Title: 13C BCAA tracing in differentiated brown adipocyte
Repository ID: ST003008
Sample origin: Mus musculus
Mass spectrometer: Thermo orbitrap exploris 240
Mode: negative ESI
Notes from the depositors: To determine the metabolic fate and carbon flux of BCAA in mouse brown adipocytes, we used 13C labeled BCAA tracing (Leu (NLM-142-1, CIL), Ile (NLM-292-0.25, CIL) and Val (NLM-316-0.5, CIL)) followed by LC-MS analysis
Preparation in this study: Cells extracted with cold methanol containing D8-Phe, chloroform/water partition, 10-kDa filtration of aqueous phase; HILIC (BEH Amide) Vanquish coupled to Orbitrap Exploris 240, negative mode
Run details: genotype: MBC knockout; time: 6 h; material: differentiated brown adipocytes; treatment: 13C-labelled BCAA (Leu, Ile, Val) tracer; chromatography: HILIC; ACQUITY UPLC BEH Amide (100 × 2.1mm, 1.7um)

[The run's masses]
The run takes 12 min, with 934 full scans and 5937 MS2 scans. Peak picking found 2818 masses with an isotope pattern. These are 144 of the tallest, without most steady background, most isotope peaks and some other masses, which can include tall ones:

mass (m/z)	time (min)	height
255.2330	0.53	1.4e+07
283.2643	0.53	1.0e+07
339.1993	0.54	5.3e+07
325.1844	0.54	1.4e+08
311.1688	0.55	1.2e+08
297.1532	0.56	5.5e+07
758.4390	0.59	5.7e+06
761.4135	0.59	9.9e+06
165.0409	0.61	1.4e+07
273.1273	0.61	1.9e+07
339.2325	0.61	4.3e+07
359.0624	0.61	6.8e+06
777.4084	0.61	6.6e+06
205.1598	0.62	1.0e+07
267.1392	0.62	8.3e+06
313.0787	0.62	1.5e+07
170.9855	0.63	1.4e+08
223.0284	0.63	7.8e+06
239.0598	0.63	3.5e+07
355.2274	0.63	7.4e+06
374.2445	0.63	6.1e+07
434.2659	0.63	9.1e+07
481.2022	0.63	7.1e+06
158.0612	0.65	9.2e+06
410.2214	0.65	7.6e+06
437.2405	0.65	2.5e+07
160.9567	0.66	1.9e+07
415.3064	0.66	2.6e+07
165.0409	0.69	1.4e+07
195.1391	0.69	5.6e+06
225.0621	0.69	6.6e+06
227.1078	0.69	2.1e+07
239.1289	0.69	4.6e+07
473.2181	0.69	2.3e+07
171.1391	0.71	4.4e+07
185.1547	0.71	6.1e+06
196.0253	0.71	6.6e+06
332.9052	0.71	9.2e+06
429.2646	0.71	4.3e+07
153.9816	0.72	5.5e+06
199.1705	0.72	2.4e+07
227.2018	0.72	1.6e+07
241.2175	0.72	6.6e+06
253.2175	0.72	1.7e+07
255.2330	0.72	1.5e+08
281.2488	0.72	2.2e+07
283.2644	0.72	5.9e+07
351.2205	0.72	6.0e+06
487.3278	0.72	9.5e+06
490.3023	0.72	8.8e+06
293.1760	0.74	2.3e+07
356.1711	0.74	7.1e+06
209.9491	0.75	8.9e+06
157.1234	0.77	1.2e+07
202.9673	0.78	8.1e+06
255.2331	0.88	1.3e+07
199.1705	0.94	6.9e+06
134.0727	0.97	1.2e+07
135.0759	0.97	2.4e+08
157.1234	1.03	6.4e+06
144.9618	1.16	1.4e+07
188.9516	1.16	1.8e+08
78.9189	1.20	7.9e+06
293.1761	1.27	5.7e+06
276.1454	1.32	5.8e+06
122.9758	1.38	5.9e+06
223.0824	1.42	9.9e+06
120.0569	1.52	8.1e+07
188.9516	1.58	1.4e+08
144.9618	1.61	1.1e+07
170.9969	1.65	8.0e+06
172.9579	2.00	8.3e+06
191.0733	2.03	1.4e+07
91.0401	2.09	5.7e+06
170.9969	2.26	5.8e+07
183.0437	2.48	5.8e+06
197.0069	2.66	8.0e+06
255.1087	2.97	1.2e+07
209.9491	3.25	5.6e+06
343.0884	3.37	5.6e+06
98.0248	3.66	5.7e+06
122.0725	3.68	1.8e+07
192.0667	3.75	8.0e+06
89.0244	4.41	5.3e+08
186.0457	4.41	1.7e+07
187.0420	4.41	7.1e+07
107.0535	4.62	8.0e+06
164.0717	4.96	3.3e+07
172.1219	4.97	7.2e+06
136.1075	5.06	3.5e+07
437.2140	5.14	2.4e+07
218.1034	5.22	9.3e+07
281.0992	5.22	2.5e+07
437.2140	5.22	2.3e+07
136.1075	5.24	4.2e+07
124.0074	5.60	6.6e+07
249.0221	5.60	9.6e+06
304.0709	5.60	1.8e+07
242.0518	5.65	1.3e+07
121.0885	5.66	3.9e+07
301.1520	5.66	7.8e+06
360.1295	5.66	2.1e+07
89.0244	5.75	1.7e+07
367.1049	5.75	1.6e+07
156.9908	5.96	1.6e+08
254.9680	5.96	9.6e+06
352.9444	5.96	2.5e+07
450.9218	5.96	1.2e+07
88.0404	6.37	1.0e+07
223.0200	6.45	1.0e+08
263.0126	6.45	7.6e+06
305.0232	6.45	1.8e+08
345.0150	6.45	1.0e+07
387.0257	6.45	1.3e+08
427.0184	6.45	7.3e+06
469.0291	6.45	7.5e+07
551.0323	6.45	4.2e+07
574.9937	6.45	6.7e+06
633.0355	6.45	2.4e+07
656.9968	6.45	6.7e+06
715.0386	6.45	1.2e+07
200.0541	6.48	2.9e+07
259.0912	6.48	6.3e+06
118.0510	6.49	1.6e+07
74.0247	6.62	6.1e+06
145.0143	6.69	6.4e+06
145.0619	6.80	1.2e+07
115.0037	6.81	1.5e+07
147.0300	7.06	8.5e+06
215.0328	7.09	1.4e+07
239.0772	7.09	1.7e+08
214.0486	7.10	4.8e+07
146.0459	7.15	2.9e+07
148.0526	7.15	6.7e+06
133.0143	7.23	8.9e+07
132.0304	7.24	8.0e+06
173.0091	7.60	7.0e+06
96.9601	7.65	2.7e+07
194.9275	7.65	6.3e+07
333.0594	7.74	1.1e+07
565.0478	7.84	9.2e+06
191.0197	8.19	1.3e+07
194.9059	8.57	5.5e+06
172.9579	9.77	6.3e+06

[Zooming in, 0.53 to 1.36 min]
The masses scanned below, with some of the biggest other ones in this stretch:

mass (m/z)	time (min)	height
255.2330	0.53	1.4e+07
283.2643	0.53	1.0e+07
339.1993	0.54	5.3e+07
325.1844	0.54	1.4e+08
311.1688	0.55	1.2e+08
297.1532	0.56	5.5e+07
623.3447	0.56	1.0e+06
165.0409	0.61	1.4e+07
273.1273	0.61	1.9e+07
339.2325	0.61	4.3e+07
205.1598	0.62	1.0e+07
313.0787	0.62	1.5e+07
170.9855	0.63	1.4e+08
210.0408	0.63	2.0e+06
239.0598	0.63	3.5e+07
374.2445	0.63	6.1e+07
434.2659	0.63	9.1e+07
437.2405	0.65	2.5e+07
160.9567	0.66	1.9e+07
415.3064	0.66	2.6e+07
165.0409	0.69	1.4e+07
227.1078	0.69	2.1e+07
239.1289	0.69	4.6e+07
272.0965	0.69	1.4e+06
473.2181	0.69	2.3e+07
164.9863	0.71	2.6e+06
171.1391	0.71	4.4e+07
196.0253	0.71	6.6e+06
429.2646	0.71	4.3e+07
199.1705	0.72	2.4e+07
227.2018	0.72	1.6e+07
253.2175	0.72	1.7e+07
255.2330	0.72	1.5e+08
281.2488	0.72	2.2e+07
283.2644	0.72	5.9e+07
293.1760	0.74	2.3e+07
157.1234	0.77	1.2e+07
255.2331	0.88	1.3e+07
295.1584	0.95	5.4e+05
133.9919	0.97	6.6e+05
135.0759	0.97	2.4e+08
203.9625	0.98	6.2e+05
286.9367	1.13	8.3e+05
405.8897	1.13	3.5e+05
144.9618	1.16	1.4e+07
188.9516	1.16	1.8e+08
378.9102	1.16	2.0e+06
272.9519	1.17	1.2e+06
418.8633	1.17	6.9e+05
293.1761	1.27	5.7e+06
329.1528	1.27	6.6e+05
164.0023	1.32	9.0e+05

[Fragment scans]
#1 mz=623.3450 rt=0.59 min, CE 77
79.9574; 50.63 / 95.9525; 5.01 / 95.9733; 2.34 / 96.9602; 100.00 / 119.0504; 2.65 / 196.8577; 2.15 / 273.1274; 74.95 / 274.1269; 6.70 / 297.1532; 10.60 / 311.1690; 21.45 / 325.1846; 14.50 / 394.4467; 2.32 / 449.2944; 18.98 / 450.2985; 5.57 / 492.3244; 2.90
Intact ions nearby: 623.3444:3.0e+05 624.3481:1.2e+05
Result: Ion formula probably C34H55O6S2-. Class: Benzene and substituted derivatives. Another ion of the same compound would help confirm this.
Peak assignments: 96.9602: HO4S-; 297.1532: C16H25O3S-; 311.1690: C17H27O3S-; 325.1846: C18H29O3S-; 449.2944: C23H45O6S-

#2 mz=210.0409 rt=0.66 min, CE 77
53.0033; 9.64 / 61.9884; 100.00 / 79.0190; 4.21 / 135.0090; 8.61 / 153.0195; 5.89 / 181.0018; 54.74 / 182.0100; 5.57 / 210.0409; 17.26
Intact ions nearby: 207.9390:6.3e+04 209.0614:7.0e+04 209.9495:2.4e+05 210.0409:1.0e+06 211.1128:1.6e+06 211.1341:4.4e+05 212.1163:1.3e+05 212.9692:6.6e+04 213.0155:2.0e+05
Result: Ion formula probably C9H8NO5-.
Peak assignments: 53.0033: C3HO-; 79.0190: C5H3O-; 153.0195: C7H5O4-; 182.0100: C7H4NO5-; 210.0409: C9H8NO5- (precursor)

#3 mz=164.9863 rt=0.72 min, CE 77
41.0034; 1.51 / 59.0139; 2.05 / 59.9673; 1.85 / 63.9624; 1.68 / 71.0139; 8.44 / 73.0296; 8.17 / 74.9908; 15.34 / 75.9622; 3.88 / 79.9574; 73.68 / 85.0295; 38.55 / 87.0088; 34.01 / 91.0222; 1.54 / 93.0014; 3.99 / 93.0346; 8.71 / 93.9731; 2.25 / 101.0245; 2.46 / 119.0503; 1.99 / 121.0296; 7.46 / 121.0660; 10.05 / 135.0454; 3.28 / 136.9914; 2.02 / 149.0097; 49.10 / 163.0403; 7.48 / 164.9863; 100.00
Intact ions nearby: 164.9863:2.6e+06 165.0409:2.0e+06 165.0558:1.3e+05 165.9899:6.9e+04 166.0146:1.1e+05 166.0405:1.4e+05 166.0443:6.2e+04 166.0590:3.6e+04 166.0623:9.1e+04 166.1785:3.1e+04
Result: Ion C4H5O5S-, likely [M-H]- of C4H6O5S; structure open.
Candidates for C4H6O5S [M-H]-, with the chance of each: 0.35 2,3-dioxobutane-1-sulfonic acid, CC(=O)C(=O)CS(=O)(=O)O; 0.65 something else
Peak assignments: 71.0139: C3H3O2-; 73.0296: C3H5O2-; 74.9908: C2H3OS-; 85.0295: C4H5O2-; 87.0088: C3H3O3-; 93.0014: C2H5O2S-; 164.9863: C4H5O5S- (precursor)

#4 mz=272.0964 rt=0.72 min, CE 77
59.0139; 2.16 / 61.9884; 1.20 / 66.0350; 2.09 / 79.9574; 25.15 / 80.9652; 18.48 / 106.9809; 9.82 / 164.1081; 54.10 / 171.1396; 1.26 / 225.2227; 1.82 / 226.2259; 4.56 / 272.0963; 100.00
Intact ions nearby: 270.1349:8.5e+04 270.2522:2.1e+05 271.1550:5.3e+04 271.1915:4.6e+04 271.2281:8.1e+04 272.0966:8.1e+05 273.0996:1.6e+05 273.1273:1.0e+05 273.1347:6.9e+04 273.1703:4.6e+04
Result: Ion C12H18NO4S-, likely [M-H]- of C12H19NO4S; structure open.
Peak assignments: 80.9652: HO3S-; 106.9809: C2H3O3S-; 164.1081: C10H14NO-; 272.0963: C12H18NO4S- (precursor)

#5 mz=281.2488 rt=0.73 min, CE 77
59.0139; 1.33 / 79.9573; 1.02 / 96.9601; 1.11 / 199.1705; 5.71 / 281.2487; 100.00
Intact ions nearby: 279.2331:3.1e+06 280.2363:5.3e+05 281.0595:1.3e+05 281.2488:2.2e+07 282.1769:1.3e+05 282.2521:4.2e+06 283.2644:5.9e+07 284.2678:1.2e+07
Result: Ion C18H33O2-, likely [M-H]- of C18H34O2; structure open.
Peak assignments: 59.0139: C2H3O2-; 199.1705: C12H23O2-; 281.2487: C18H33O2- (precursor)

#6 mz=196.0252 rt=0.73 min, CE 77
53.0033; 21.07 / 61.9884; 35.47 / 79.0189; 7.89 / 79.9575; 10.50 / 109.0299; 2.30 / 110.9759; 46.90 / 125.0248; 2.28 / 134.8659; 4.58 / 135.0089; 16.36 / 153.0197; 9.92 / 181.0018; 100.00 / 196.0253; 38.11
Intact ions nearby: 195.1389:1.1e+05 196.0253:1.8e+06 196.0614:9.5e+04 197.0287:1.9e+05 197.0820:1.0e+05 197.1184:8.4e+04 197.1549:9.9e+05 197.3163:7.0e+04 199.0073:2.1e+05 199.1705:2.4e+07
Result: Ion formula C8H6NO5-; adduct and structure open.
Peak assignments: 53.0033: C3HO-; 79.0189: C5H3O-; 153.0197: C7H5O4-; 196.0253: C8H6NO5- (precursor)

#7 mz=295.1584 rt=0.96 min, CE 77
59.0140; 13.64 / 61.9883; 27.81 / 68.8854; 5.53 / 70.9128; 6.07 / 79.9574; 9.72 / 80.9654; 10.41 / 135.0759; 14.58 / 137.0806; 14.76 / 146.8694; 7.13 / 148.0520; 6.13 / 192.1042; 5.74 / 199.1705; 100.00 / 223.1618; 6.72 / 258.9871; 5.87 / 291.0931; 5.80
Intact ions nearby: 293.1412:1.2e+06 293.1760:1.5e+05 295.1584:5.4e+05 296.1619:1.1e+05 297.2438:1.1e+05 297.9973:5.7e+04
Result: Small ions: 59.0140 C2H3O2-. Ranked ion formulas (unconfirmed): C13H27O5S-, score 0.31.

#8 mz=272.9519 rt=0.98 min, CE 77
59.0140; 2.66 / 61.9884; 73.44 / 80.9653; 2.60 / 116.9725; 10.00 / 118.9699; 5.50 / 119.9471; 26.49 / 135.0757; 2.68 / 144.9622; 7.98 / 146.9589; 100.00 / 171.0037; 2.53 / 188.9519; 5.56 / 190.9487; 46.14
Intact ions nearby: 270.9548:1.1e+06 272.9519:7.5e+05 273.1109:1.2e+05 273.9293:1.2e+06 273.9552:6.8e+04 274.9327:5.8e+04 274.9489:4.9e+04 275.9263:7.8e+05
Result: Likely inorganic or metal-containing ion.

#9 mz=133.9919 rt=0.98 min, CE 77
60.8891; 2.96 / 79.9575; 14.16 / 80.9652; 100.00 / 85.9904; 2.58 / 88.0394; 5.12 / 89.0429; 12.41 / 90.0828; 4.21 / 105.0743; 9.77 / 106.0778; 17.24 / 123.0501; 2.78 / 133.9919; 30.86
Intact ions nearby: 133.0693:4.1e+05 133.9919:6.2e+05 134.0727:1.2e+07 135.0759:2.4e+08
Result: Tentatively 2-cyanoethanesulfonic acid, N#CCCS(=O)(=O)O (C3H5NO3S, [M-H]-). Class: Organic sulfonic acids and derivatives. The spectrum may be mixed.
Candidates for C3H5NO3S [M-H]-, with the chance of each: 0.57 2-cyanoethanesulfonic acid, N#CCCS(=O)(=O)O; 0.43 something else
Peak assignments: 80.9652: HO3S-; 133.9919: C3H4NO3S- (precursor)

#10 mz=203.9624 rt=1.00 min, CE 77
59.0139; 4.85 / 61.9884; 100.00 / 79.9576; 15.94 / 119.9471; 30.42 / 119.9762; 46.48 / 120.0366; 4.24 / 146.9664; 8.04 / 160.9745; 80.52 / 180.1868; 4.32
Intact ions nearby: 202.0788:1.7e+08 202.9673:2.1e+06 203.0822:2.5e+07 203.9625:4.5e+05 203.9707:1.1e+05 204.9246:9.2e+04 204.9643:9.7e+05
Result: Likely inorganic or metal-containing ion.

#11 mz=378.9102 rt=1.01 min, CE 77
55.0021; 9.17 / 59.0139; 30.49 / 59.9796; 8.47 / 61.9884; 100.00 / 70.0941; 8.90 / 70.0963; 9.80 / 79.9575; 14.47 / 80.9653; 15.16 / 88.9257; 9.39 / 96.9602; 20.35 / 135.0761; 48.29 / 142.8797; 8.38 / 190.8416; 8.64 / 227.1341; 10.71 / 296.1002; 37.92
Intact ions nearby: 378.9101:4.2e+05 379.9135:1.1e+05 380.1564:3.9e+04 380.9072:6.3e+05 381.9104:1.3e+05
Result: Ion formula C14H7Cl4O4-; adduct and structure open. Another ion of the same compound would help confirm this. Some main peaks are unassigned, so the spectrum may be mixed.

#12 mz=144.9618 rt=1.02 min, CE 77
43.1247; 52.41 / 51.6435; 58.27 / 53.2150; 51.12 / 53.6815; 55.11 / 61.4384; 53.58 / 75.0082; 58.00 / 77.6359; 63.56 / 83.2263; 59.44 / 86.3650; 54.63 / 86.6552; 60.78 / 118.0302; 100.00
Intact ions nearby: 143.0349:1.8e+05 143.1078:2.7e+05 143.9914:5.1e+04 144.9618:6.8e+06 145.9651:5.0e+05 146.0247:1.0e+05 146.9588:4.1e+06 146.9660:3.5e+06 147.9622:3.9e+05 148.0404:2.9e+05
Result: Ion formula C6H3Cl2-; adduct and structure open. Possibly formed in the source. Some main peaks are unassigned, so the spectrum may be mixed.

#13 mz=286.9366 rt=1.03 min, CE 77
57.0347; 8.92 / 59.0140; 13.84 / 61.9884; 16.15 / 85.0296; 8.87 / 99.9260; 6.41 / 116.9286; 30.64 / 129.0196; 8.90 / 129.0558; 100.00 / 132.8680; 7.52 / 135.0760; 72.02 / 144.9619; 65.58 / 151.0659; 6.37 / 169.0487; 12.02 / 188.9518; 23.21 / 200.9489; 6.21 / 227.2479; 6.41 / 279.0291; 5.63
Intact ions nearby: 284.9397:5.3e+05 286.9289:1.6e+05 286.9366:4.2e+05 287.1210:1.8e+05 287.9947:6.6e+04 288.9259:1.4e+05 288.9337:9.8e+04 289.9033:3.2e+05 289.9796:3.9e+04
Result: Likely inorganic or metal-containing ion. A better scan would help confirm this.

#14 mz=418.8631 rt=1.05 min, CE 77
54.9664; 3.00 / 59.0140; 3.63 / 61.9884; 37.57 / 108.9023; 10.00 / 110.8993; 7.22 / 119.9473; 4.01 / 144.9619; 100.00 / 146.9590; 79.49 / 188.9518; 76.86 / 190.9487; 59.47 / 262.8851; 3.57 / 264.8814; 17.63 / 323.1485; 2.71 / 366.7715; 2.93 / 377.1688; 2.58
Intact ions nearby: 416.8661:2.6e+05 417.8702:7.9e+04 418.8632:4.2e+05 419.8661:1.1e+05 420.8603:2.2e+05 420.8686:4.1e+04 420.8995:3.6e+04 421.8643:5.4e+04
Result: Likely inorganic or metal-containing ion.

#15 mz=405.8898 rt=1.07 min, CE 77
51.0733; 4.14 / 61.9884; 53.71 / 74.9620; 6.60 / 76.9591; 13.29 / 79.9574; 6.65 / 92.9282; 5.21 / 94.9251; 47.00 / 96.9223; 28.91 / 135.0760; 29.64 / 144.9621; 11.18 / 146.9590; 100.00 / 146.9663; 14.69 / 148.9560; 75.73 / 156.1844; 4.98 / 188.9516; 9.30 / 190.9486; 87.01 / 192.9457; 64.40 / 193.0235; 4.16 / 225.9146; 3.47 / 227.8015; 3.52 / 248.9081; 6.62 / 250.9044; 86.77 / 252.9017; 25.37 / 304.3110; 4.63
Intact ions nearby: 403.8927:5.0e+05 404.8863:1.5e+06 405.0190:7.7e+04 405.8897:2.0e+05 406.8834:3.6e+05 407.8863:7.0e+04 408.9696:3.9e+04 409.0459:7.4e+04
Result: Likely inorganic or metal-containing ion.

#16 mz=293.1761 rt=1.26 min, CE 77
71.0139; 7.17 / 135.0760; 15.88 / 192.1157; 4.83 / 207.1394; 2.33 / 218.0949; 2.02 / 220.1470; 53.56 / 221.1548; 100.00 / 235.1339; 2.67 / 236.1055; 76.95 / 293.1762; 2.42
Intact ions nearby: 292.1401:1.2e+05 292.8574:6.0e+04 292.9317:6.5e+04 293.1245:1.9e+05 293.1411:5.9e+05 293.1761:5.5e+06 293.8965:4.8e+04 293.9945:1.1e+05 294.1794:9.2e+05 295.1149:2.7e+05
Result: Ion formula C17H25O4-; adduct and structure open.
Peak assignments: 71.0139: C3H3O2-; 220.1470: C14H20O2-•; 221.1548: C14H21O2-; 236.1055: C13H16O4-•; 293.1762: C17H25O4- (precursor)

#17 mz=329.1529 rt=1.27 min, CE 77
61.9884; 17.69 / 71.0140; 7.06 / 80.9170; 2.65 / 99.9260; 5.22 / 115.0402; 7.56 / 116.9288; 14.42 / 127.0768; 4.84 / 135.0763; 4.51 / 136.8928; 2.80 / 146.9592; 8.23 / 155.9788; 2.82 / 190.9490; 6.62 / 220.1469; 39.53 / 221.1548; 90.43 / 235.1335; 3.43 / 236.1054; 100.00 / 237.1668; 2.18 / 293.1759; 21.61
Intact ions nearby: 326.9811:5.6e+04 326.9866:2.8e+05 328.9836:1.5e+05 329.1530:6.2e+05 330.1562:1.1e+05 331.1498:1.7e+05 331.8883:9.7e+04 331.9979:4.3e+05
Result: Ion formula probably C17H26ClO4-.
Peak assignments: 71.0140: C3H3O2-; 115.0402: C5H7O3-; 127.0768: C7H11O2-; 220.1469: C14H20O2-•; 221.1548: C14H21O2-; 293.1759: C17H25O4-

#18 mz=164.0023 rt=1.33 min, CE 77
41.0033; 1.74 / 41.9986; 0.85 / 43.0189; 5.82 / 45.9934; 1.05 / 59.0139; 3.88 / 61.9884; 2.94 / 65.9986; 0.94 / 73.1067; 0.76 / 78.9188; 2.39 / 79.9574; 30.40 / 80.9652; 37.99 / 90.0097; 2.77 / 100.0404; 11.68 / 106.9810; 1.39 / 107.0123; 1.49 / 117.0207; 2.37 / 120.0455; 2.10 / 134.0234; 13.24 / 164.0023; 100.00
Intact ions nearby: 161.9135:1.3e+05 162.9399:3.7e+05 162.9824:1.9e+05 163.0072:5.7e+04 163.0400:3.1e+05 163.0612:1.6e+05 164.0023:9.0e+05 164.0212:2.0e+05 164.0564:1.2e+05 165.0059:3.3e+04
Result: Ion C4H6NO4S-, likely [M-H]- of C4H7NO4S; structure open.
Peak assignments: 41.0033: C2HO-; 43.0189: C2H3O-; 59.0139: C2H3O2-; 80.9652: HO3S-; 100.0404: C4H6NO2-; 164.0023: C4H6NO4S- (precursor)

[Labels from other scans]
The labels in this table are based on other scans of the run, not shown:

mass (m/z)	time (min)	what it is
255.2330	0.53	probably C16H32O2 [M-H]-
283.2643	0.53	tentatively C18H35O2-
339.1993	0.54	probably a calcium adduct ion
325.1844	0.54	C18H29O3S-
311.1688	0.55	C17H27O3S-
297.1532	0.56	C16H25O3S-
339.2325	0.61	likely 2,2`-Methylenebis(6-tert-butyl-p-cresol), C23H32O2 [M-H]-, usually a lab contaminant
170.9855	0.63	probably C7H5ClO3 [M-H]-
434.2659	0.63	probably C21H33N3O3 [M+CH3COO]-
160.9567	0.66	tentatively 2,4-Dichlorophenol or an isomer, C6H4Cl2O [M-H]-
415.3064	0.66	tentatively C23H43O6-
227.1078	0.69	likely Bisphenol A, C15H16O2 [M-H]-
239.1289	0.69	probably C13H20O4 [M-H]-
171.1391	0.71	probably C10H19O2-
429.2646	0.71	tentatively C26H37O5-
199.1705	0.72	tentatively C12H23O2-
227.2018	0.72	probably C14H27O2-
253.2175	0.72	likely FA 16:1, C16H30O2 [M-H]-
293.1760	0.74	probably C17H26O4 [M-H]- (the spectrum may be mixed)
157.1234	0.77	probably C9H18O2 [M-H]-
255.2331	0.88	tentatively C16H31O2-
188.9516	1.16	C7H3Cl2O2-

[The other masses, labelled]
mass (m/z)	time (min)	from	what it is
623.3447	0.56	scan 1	tentatively C34H55O6S2-
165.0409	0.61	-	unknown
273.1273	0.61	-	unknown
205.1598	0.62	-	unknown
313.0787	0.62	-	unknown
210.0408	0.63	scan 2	tentatively C9H8NO5-
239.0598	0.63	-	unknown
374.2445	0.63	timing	probably [M-H]- of the molecule that gives 434.2659 (C21H33N3O3)
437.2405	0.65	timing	probably [M+NO3]- of the molecule that gives 434.2659 (C21H33N3O3)
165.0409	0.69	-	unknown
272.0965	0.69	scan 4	probably C12H19NO4S [M-H]-
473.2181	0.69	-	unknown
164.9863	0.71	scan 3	probably C4H6O5S [M-H]-
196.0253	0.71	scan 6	C8H6NO5-
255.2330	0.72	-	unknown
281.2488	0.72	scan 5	probably C18H34O2 [M-H]-
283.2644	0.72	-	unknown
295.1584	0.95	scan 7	unknown
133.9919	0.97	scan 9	tentatively 2-cyanoethanesulfonic acid, C3H5NO3S [M-H]- (the spectrum may be mixed)
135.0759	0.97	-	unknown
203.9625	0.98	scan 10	probably an inorganic or metal-containing ion
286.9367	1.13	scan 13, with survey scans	probably an isotope peak of 284.9397
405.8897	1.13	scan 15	probably an inorganic or metal-containing ion
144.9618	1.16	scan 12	probably C6H3Cl2- (the spectrum may be mixed)
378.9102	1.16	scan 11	probably C14H7Cl4O4- (the spectrum may be mixed)
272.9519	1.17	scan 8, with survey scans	probably an isotope peak of 270.9548
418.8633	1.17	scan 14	probably an inorganic or metal-containing ion
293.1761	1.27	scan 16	C17H25O4-
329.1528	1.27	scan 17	tentatively C17H26ClO4-
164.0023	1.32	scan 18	probably C4H7NO4S [M-H]-

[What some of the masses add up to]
- At 0.63 min, 3 masses probably come from one molecule, C21H33N3O3: 434.2659 [M+CH3COO]-, 374.2445 [M-H]- and 437.2405 [M+NO3]-.